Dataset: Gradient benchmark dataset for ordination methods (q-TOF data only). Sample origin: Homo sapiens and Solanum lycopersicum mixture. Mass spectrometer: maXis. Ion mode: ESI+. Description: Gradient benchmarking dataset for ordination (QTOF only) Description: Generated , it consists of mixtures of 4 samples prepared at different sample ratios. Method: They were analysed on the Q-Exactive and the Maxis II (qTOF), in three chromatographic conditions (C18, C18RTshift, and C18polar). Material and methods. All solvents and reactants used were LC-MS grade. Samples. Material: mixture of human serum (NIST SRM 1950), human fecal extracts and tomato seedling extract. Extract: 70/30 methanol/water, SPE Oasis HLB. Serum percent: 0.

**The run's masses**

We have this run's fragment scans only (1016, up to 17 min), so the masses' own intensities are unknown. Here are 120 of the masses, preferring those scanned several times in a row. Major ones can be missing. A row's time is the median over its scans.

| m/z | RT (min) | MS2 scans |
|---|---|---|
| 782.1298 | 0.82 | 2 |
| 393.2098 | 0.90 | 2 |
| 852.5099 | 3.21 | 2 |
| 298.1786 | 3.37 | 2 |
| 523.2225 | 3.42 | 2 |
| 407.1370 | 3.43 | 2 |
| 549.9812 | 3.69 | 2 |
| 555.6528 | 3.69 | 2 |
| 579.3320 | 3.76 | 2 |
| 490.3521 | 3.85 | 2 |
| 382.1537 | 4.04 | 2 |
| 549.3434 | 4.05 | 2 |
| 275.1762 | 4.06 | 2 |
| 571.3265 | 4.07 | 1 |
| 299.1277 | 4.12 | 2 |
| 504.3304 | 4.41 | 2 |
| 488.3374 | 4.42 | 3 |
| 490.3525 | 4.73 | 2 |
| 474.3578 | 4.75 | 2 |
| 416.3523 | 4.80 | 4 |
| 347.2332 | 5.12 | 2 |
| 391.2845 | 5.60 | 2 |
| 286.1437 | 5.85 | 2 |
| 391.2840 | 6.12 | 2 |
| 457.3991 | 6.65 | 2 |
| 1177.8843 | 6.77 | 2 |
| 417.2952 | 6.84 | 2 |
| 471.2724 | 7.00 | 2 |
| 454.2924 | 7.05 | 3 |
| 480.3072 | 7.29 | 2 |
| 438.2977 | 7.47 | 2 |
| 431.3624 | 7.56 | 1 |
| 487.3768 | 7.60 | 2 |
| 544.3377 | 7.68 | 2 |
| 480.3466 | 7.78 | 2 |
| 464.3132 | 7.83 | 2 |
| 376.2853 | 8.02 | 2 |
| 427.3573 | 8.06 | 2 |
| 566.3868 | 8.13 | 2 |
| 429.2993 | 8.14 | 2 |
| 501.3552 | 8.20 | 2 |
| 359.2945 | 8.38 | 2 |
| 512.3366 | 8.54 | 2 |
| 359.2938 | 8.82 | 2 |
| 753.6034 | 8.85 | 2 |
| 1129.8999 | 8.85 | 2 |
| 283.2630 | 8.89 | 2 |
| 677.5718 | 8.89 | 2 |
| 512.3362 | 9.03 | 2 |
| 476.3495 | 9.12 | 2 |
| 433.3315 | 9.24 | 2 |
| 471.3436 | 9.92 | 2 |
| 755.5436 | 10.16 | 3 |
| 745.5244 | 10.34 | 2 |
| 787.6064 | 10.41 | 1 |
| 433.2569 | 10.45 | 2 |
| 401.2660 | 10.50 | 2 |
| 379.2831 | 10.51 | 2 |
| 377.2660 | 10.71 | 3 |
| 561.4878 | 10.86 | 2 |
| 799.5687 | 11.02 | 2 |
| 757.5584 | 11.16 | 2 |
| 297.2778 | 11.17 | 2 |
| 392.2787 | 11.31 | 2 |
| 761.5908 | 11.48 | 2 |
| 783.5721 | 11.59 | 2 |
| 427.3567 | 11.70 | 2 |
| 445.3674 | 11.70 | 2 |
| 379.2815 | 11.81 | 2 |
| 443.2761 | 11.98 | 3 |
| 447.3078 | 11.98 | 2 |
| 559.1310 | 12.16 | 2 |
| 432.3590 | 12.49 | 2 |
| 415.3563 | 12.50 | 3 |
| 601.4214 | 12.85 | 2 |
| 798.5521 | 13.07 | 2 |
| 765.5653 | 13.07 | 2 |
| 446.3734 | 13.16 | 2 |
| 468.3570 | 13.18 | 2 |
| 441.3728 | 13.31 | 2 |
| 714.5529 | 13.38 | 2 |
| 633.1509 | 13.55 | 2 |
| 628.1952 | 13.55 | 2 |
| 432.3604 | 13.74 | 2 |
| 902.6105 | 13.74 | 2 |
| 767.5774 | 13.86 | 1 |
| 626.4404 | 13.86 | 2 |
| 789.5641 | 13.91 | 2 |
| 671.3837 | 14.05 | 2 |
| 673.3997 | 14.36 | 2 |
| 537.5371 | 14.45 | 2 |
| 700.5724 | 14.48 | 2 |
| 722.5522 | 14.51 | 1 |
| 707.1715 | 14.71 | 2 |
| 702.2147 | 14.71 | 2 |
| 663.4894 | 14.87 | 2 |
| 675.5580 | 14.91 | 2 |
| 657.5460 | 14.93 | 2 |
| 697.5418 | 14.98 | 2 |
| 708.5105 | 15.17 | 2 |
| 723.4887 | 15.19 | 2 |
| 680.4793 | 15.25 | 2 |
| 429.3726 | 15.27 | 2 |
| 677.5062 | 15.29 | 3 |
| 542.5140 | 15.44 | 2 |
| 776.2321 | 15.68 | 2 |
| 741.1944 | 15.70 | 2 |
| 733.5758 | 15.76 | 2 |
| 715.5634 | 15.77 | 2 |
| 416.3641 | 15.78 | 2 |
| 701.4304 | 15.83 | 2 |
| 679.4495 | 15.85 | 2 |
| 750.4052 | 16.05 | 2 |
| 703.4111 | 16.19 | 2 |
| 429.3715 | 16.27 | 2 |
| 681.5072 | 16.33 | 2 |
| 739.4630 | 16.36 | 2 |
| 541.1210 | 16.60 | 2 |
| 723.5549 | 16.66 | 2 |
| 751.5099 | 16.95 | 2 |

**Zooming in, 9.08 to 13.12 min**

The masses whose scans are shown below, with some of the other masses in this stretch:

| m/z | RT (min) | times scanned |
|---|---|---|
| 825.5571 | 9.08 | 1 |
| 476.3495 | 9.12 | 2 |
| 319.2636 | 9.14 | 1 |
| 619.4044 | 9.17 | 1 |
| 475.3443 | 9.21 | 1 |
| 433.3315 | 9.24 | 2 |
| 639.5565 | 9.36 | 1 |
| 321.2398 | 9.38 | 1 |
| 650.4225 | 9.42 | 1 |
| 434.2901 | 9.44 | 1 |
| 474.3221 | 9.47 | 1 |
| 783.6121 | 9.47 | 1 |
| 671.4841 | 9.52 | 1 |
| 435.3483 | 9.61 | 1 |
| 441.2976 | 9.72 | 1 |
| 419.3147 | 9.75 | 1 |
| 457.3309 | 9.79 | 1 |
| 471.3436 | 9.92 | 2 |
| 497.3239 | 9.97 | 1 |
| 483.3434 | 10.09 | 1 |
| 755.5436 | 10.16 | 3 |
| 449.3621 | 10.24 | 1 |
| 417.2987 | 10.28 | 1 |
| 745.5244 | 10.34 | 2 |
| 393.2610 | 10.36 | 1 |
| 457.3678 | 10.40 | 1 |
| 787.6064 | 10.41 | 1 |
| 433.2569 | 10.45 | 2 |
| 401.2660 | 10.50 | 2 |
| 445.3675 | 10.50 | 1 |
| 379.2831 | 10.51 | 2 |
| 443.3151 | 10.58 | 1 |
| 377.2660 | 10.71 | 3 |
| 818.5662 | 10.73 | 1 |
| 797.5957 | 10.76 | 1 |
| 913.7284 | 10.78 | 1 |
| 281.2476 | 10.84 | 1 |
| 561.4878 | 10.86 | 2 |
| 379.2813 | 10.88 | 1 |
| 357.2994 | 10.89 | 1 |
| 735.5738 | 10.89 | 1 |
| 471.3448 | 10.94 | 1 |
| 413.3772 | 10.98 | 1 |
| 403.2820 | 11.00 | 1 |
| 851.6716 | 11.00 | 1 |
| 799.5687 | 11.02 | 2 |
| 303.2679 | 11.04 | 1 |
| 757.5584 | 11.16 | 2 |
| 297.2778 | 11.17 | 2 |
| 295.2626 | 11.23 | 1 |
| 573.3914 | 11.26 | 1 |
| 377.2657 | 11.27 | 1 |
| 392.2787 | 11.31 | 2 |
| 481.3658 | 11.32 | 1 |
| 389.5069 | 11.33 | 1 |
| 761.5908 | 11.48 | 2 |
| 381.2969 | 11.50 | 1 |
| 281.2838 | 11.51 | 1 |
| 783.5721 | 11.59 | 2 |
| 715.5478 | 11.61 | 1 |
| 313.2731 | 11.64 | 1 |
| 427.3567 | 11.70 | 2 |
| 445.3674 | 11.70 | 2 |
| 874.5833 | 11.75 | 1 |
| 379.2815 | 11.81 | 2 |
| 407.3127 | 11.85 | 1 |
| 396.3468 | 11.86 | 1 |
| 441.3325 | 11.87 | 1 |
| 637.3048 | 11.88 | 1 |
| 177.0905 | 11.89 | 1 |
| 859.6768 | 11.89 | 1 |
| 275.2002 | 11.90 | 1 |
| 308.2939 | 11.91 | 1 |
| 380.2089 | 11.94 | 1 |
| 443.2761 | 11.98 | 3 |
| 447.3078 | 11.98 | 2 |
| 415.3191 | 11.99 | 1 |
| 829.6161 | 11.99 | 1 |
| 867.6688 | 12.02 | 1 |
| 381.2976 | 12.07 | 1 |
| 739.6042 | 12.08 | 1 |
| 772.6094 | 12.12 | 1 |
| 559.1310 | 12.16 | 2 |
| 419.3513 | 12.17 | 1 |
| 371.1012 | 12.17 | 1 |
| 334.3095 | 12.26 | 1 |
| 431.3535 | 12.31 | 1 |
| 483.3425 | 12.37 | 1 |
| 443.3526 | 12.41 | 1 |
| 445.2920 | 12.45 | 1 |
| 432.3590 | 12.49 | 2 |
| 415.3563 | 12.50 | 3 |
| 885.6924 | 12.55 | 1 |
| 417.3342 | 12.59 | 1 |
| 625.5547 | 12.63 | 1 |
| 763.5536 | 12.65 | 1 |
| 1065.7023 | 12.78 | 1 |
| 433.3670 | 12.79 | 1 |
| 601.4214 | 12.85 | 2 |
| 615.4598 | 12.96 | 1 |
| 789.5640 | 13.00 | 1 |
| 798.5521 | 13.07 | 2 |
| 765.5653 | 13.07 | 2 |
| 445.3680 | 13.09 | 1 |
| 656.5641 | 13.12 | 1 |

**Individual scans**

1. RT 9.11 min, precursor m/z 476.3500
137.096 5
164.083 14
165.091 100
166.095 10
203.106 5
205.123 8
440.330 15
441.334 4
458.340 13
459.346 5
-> Ranked ion formulas (unconfirmed): C30H47NNaO2+ 0.10. Precursor loses H2O to 458.340, 2 H2O to 440.330.

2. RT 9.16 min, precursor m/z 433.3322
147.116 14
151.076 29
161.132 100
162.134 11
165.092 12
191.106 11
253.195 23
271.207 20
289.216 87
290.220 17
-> Assigned ions: 289.216 C19H29O2+, 165.092 C10H13O2+, 161.132 C12H17+, 147.116 C11H15+. Likely Chlorogenin, CC1CCC2(OC1)OC1CC3C4CC(O)C5CC(O)CCC5(C)C4CCC3(C)C1C2C or a close isomer (C27H44O4, [M+H]+). Estimated probability 0.86. Likely class: Prenol lipids.

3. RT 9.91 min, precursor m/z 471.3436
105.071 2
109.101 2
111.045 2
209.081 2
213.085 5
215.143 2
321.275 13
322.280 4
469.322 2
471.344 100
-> Ion formula probably C28H48NaO4+. This scan alone may not settle the call.

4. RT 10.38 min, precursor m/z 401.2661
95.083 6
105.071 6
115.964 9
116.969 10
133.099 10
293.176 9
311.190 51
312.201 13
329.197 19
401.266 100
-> Ion formula probably C23H38NaO4+. This scan alone may not settle the call.

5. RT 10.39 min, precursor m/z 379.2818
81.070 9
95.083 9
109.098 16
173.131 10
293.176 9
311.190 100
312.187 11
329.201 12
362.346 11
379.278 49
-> Ion formula C21H40NaO4+; adduct and structure open. Another ion of the same compound would help confirm this. Some main peaks are unassigned, so the spectrum may be mixed.

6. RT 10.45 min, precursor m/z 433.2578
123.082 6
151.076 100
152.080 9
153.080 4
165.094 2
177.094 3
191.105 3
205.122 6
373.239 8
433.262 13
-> Ion formula probably C25H37O6+. This scan alone may not settle the call. Estimated probability 0.74.

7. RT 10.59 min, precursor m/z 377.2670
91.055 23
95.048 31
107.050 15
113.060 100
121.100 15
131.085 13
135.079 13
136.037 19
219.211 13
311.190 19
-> Ion formula probably C23H37O4+. This scan alone may not settle the call. Estimated probability 0.82.

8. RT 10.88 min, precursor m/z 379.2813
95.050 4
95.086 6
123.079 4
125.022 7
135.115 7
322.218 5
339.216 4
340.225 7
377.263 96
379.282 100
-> Ion formula C21H40NaO4+; adduct and structure open. Another ion of the same compound would help confirm this.

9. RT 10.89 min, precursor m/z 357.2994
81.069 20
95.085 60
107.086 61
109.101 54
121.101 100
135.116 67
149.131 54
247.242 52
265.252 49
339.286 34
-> Fragments: 265.252 C18H33O+, 247.242 C18H31+, 135.116 C10H15+, 121.101 C9H13+, 109.101 C8H13+, 95.085 C7H11+. C21H40O4, seen as [M+H]+: MG 18:1.

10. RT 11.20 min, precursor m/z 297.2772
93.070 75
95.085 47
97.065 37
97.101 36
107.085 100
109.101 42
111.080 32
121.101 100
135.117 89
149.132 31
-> A weak lead: FA 18:1 methyl ester, C19H36O2, [M+H]+. Estimated probability 0.56.

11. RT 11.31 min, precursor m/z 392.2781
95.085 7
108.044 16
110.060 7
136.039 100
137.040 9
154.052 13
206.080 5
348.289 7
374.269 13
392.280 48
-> Likely 5-(hexadecanoylamino)-2-hydroxybenzoic acid, CCCCCCCCCCCCCCCC(=O)Nc1ccc(O)c(C(=O)O)c1 or a close isomer (C23H37NO4, [M+H]+). Estimated probability 0.72. Likely class: Benzene and substituted derivatives.

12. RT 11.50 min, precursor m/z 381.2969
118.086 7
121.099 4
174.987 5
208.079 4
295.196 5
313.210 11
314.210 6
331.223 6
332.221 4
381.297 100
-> Ion formula C21H42NaO4+; adduct and structure open. Another ion of the same compound would help confirm this.

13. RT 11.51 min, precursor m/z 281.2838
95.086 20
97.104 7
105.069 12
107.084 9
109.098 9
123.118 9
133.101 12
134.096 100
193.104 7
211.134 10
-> Ion formula probably C19H37O+. The call may need more than this one scan. Some main peaks are unassigned, so the spectrum may be mixed.

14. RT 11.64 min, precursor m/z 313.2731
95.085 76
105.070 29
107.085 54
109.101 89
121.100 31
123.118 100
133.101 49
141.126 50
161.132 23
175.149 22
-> By mass alone: 109.101 C8H13+, 107.085 C8H11+, 105.070 C8H9+.

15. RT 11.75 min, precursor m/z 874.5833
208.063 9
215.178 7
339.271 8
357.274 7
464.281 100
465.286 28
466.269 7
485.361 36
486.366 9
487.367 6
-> Assigned ions: 485.361 C31H49O4+, 339.271 C21H39OS+, 208.063 C7H14NO4S+. Likely formula C50H83NO9S ([M+H]+, ion C50H84NO9S+). Estimated probability 0.87. Likely class: Steroids and steroid derivatives.
Ranked candidates for C50H83NO9S [M+H]+:
CC(CCC(=O)OC1CCC2(C)C(CCC3C2CC(O)C2(C)C(C(C)CCC(=O)NCCS(=O)(=O)O)CCC32)C1)C1CCC2C3C(O)CC4CC(O)CCC4(C)C3CCC12C 0.18
CC(CCC(=O)OC1CCC2(C)C(C1)CC(O)C1C2CCC2(C)C(C(C)CCC(=O)NCCS(=O)(=O)O)CCC12)C1CCC2C3C(O)CC4CC(O)CCC4(C)C3CCC12C 0.10
CC(CCC(=O)OC1CC2CC(O)CCC2(C)C2CCC3(C)C(C(C)CCC(=O)NCCS(=O)(=O)O)CCC3C12)C1CCC2C3C(O)CC4CC(O)CCC4(C)C3CCC12C 0.04
other 0.68

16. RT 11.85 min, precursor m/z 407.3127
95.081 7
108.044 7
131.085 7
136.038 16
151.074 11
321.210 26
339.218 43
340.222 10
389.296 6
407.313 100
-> Ion formula C23H44NaO4+; adduct and structure open. Another ion of the same compound would help confirm this.

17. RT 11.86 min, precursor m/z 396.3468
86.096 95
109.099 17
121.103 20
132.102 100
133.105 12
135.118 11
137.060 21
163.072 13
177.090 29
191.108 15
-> Likely the lipid FA 18:1 amide of leucine (C24H45NO3, [M+H]+). Estimated probability 0.76.

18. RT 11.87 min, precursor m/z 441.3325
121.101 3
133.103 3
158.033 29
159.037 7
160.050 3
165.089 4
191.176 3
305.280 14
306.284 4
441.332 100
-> Ion formula probably C27H46NaO3+. This scan alone may not settle the call. Estimated probability 0.74.

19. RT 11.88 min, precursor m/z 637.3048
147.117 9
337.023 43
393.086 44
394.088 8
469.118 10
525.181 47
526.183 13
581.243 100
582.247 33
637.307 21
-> Ion formula probably C33H51O8P2+. Estimated probability 0.58.
Ranked candidates for C33H50O8P2 [M+H]+:
CC(C)(C)c1ccc(OP2(=O)OCC3(CO2)COP(=O)(Oc2ccc(C(C)(C)C)cc2C(C)(C)C)OC3)c(C(C)(C)C)c1 0.47
other 0.53

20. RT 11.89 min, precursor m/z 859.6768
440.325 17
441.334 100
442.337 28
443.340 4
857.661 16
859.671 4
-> Ion formula probably C54H92NaO6+. Estimated probability 0.88.

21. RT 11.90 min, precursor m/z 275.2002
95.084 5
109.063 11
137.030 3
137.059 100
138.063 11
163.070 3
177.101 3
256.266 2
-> Ranked ion formulas (unconfirmed): C18H27O2+ 0.50.

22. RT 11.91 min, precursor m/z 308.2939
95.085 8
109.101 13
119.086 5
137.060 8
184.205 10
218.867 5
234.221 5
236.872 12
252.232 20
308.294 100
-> Fragments: 252.232 C16H30NO+, 109.101 C8H13+. Ion formula probably C20H38NO+. Estimated probability 0.66.

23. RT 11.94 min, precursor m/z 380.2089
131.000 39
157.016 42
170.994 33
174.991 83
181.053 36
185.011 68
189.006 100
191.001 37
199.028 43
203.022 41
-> Reads as metal adduct ion. Estimated probability 0.60.

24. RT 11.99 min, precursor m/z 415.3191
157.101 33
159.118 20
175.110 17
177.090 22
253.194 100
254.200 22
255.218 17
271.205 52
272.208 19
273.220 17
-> Ion formula probably C27H43O3+. This scan alone may not settle the call. Estimated probability 0.86.
Ranked candidates:
diosgenin, CC1CCC2(OC1)OC1CC3C4CC=C5CC(O)CCC5(C)C4CCC3(C)C1C2C as [M+H]+ 0.18
Pseudodiosgenin, CC1=C(CCC(C)CO)OC2CC3C4CC=C5CC(O)CCC5(C)C4CCC3(C)C12 as [M+H]+ 0.08
3beta-HYDROXYISOALLOSPIROST-9(11)-ENE, CC1CCC2(OC1)OC1CC3C4CCC5CC(O)CCC5(C)C4=CCC3(C)C1C2C as [M+H]+ 0.06
5beta-spirostan-1beta,3alpha-diol, CC1CCC2(OC1)OC1CC3C4CCC5CC(O)CC(O)C5(C)C4CCC3(C)C1C2C as [M+H-H2O]+ 0.04
other 0.64

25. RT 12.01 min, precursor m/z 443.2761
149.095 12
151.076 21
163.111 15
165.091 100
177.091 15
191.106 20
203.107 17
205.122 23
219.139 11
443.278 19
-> Ion formula probably C25H40NaO5+. This scan alone may not settle the call. Estimated probability 0.73.

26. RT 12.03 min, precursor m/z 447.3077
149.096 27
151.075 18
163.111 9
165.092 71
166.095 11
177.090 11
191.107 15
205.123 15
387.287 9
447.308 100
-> Ion formula probably C25H44NaO5+. Estimated probability 0.67.

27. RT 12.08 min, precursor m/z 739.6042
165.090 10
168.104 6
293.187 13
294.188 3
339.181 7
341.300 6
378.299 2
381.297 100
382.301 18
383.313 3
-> Ion formula probably C42H84NaO8+. This scan alone may not settle the call. Estimated probability 0.86.

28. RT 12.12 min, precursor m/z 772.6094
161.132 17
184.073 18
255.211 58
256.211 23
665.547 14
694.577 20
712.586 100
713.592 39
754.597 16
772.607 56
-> Precursor loses H2O to 754.597, C2H4O2 to 712.586. By mass alone: 161.132 C12H17+.

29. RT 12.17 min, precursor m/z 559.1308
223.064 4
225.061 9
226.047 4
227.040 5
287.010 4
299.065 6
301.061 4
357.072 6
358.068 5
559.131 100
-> Reads as siloxane background ion. This scan alone may not settle the call. Estimated probability 0.93.

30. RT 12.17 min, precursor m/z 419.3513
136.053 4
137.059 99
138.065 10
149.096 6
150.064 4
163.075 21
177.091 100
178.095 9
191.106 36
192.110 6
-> Fragments: 191.106 C12H15O2+, 177.091 C11H13O2+, 137.059 C8H9O2+. [M+H]+ of C27H46O3; a weak lead is Cc1cc(O)cc2c1OC(C)(CCCC(C)CCCC(C)CCCC(C)CO)CC2 or something close to it. Estimated probability 0.52. Likely class: Prenol lipids.
Ranked candidates for C27H46O3 [M+H]+:
Cc1cc(O)cc2c1OC(C)(CCCC(C)CCCC(C)CCCC(C)CO)CC2 0.49
other 0.51

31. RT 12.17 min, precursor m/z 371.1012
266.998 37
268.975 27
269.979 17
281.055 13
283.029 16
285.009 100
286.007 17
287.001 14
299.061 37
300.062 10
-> Reads as siloxane background ion. Estimated probability 0.95.

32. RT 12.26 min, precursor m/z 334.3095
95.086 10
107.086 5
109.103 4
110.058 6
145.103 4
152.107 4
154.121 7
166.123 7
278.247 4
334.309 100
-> Fragment formulas: 166.123 C10H16NO+, 107.086 C8H11+, 95.086 C7H11+. Ion formula probably C22H40NO+. Estimated probability 0.56.

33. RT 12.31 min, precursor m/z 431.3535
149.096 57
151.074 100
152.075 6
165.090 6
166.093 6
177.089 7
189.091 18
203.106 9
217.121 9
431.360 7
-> Ion formula probably C28H47O3+. This scan alone may not settle the call. Estimated probability 0.77.

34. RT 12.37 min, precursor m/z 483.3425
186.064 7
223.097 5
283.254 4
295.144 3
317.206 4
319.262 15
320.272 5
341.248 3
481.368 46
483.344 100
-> Ion formula probably C29H48NaO4+. Another ion of the same compound would help confirm this.

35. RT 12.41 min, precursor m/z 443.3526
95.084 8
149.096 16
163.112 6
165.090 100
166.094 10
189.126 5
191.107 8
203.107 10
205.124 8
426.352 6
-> Likely formula C29H46O3 ([M+H]+, ion C29H47O3+). Estimated probability 0.78. Likely class: Prenol lipids.
Ranked candidates for C29H48O4 [M+H-H2O]+:
13'-carboxy-alpha-tocopherol, Cc1c(C)c2c(c(C)c1O)CCC(C)(CCCC(C)CCCC(C)CCCC(C)C(=O)O)O2 0.10
other 0.90

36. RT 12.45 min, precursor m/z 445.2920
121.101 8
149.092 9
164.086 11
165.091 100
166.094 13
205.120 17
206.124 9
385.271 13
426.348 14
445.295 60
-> Precursor loses C2H4O2 to 385.271. By mass alone: 121.101 C9H13+.

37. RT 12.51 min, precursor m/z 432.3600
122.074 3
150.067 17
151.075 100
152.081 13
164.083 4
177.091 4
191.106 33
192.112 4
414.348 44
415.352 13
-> Ranked ion formulas (unconfirmed): C24H51NO3P+ 0.26; C26H46N3O2+ 0.12. Precursor loses H2O to 414.348.

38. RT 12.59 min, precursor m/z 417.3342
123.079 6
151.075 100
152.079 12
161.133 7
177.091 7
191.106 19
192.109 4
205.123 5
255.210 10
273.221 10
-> Ion formula probably C27H45O3+. This scan alone may not settle the call. Estimated probability 0.53.
Ranked candidates for C27H44O3 [M+H]+:
Tigogenin, CC1CCC2(OC1)OC1CC3C4CCC5CC(O)CCC5(C)C4CCC3(C)C1C2C 0.17
CC1CCC2(OC1)OC1CC3C4CCC5CCC(O)CC5(C)C4CCC3(C)C1C2C 0.10
CC1CCC2(OC1)OC1CC3C4CCC5CCCCC5(C)C4CC(O)C3(C)C1C2C 0.03
other 0.70

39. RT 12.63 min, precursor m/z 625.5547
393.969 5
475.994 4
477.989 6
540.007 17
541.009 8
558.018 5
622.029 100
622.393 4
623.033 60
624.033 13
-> Ion formula C37H73N2O5+; adduct and structure open. Some main peaks are unassigned, so the spectrum may be mixed.

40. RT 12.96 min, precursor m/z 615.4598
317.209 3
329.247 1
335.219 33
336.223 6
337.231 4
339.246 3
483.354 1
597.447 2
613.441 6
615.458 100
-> Ion formula probably C36H64NaO6+. Estimated probability 0.56.

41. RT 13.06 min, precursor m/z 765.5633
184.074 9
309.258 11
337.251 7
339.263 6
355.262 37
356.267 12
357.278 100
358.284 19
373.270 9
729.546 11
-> Ion formula probably C48H77O7+. Estimated probability 0.51.
Ranked candidates for C48H76O7 [M+H]+:
CC(CCC(=O)OC1CCC2(C)C(CCC3C2CC(O)C2(C)C(C(C)CCC(=O)O)CCC32)C1)C1CCC2C3CCC4CC(O)CCC4(C)C3CC(=O)C12C 0.16
other 0.84

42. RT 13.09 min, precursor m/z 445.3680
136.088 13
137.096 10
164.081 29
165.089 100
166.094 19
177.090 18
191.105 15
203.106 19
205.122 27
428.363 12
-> Ion formula probably C29H49O3+.

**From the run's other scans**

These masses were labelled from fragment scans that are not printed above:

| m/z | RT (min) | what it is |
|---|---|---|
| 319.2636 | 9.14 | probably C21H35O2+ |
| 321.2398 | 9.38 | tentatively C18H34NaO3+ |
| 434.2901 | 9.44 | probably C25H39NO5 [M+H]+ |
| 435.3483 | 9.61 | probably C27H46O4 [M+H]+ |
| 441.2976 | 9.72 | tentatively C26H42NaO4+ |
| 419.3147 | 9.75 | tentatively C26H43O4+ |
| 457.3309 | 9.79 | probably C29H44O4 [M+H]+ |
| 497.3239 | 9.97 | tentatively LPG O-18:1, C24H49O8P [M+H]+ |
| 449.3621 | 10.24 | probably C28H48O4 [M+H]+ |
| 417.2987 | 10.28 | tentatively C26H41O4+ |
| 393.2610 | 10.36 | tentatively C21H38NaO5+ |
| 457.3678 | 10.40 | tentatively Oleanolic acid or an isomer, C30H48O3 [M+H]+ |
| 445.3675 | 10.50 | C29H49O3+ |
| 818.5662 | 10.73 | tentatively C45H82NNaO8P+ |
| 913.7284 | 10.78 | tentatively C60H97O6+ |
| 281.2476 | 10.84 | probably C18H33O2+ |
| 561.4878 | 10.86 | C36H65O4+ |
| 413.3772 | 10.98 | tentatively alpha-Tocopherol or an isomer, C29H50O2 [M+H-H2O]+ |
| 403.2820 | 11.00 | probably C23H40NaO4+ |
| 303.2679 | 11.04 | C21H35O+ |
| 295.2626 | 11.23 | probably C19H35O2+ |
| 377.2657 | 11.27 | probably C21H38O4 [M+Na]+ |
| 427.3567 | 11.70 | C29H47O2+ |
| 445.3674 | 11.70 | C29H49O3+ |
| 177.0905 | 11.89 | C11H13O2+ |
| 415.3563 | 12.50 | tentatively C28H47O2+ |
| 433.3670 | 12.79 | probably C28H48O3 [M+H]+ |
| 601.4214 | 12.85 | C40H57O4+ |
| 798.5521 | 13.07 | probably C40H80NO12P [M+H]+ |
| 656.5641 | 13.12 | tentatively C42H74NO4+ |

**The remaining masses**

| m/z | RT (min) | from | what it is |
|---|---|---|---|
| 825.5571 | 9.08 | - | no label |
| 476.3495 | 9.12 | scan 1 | no label |
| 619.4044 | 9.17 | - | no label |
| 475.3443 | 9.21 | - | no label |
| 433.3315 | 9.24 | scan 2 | likely Chlorogenin or an isomer, C27H44O4 [M+H]+ |
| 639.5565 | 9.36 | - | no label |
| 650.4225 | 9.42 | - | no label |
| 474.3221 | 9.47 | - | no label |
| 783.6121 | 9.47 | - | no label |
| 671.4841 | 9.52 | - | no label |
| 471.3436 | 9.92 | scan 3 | tentatively C28H48NaO4+ |
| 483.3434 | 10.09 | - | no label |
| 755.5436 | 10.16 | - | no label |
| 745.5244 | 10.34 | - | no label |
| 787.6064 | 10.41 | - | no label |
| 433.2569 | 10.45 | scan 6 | tentatively C25H37O6+ |
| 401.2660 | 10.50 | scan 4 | tentatively C23H38NaO4+ |
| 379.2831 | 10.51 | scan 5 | probably C21H40NaO4+ (the spectrum may be mixed) |
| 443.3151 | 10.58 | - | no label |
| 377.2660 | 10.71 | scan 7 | tentatively C23H37O4+ |
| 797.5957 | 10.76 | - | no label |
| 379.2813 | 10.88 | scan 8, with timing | probably [M+Na]+ of the molecule that gives 357.2994 (putatively MG 18:1) |
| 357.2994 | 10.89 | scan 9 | putatively MG 18:1, C21H40O4 [M+H]+ |
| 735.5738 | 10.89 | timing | probably [2M+Na]+ of the molecule that gives 357.2994 (putatively MG 18:1) |
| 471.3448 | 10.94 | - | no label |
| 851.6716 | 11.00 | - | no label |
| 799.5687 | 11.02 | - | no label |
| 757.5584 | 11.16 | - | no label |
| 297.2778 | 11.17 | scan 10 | tentatively FA 18:1 methyl ester, C19H36O2 [M+H]+ |
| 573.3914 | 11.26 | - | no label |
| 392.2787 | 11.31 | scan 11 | likely 5-(hexadecanoylamino)-2-hydroxybenzoic acid or an isomer, C23H37NO4 [M+H]+ |
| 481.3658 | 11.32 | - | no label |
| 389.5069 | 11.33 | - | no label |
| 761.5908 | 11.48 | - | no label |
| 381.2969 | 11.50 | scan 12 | probably C21H42NaO4+ |
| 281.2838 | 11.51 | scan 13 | tentatively C19H37O+ (the spectrum may be mixed) |
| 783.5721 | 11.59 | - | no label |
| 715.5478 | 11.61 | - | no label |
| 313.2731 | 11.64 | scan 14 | no label |
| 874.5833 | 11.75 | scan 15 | probably C50H83NO9S [M+H]+ |
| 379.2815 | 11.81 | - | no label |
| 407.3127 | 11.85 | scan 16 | probably C23H44NaO4+ |
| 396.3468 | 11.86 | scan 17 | likely FA 18:1 amide of leucine, C24H45NO3 [M+H]+ |
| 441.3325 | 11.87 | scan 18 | tentatively C27H46NaO3+ |
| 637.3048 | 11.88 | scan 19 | tentatively C33H51O8P2+ |
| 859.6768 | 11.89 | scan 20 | tentatively C54H92NaO6+ |
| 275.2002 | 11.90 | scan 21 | no label |
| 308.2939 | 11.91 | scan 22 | tentatively C20H38NO+ |
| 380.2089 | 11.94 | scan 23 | probably a metal adduct ion |
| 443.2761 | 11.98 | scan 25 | tentatively C25H40NaO5+ |
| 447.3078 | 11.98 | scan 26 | tentatively C25H44NaO5+ |
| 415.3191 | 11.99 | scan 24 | tentatively C27H43O3+ |
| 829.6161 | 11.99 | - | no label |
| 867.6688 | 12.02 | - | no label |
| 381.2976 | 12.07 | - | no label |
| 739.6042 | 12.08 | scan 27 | tentatively C42H84NaO8+ |
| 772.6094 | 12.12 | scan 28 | no label |
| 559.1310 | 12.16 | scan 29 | probably a siloxane background ion |
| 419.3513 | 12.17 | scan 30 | tentatively Cc1cc(O)cc2c1OC(C)(CCCC(C)CCCC(C)CCCC(C)CO)CC2 or an isomer, C27H46O3 [M+H]+ |
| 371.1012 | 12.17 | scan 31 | probably a siloxane background ion |
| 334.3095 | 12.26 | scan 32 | tentatively C22H40NO+ |
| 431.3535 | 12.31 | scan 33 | tentatively C28H47O3+ |
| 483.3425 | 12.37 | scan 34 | tentatively C29H48NaO4+ |
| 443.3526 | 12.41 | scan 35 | probably C29H46O3 [M+H]+ |
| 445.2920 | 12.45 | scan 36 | no label |
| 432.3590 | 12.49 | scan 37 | no label |
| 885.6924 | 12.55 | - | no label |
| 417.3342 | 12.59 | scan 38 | tentatively C27H45O3+ |
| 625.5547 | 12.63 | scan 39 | probably C37H73N2O5+ (the spectrum may be mixed) |
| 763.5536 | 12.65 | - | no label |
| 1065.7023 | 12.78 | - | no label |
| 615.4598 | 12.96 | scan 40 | tentatively C36H64NaO6+ |
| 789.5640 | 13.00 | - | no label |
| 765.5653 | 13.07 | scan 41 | tentatively C48H77O7+ |
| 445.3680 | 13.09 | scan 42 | tentatively C29H49O3+ |

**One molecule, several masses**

- At 10.89 min, 3 masses probably come from one molecule, putatively MG 18:1 (C21H40O4): 357.2994 [M+H]+, 379.2813 [M+Na]+ and 735.5738 [2M+Na]+.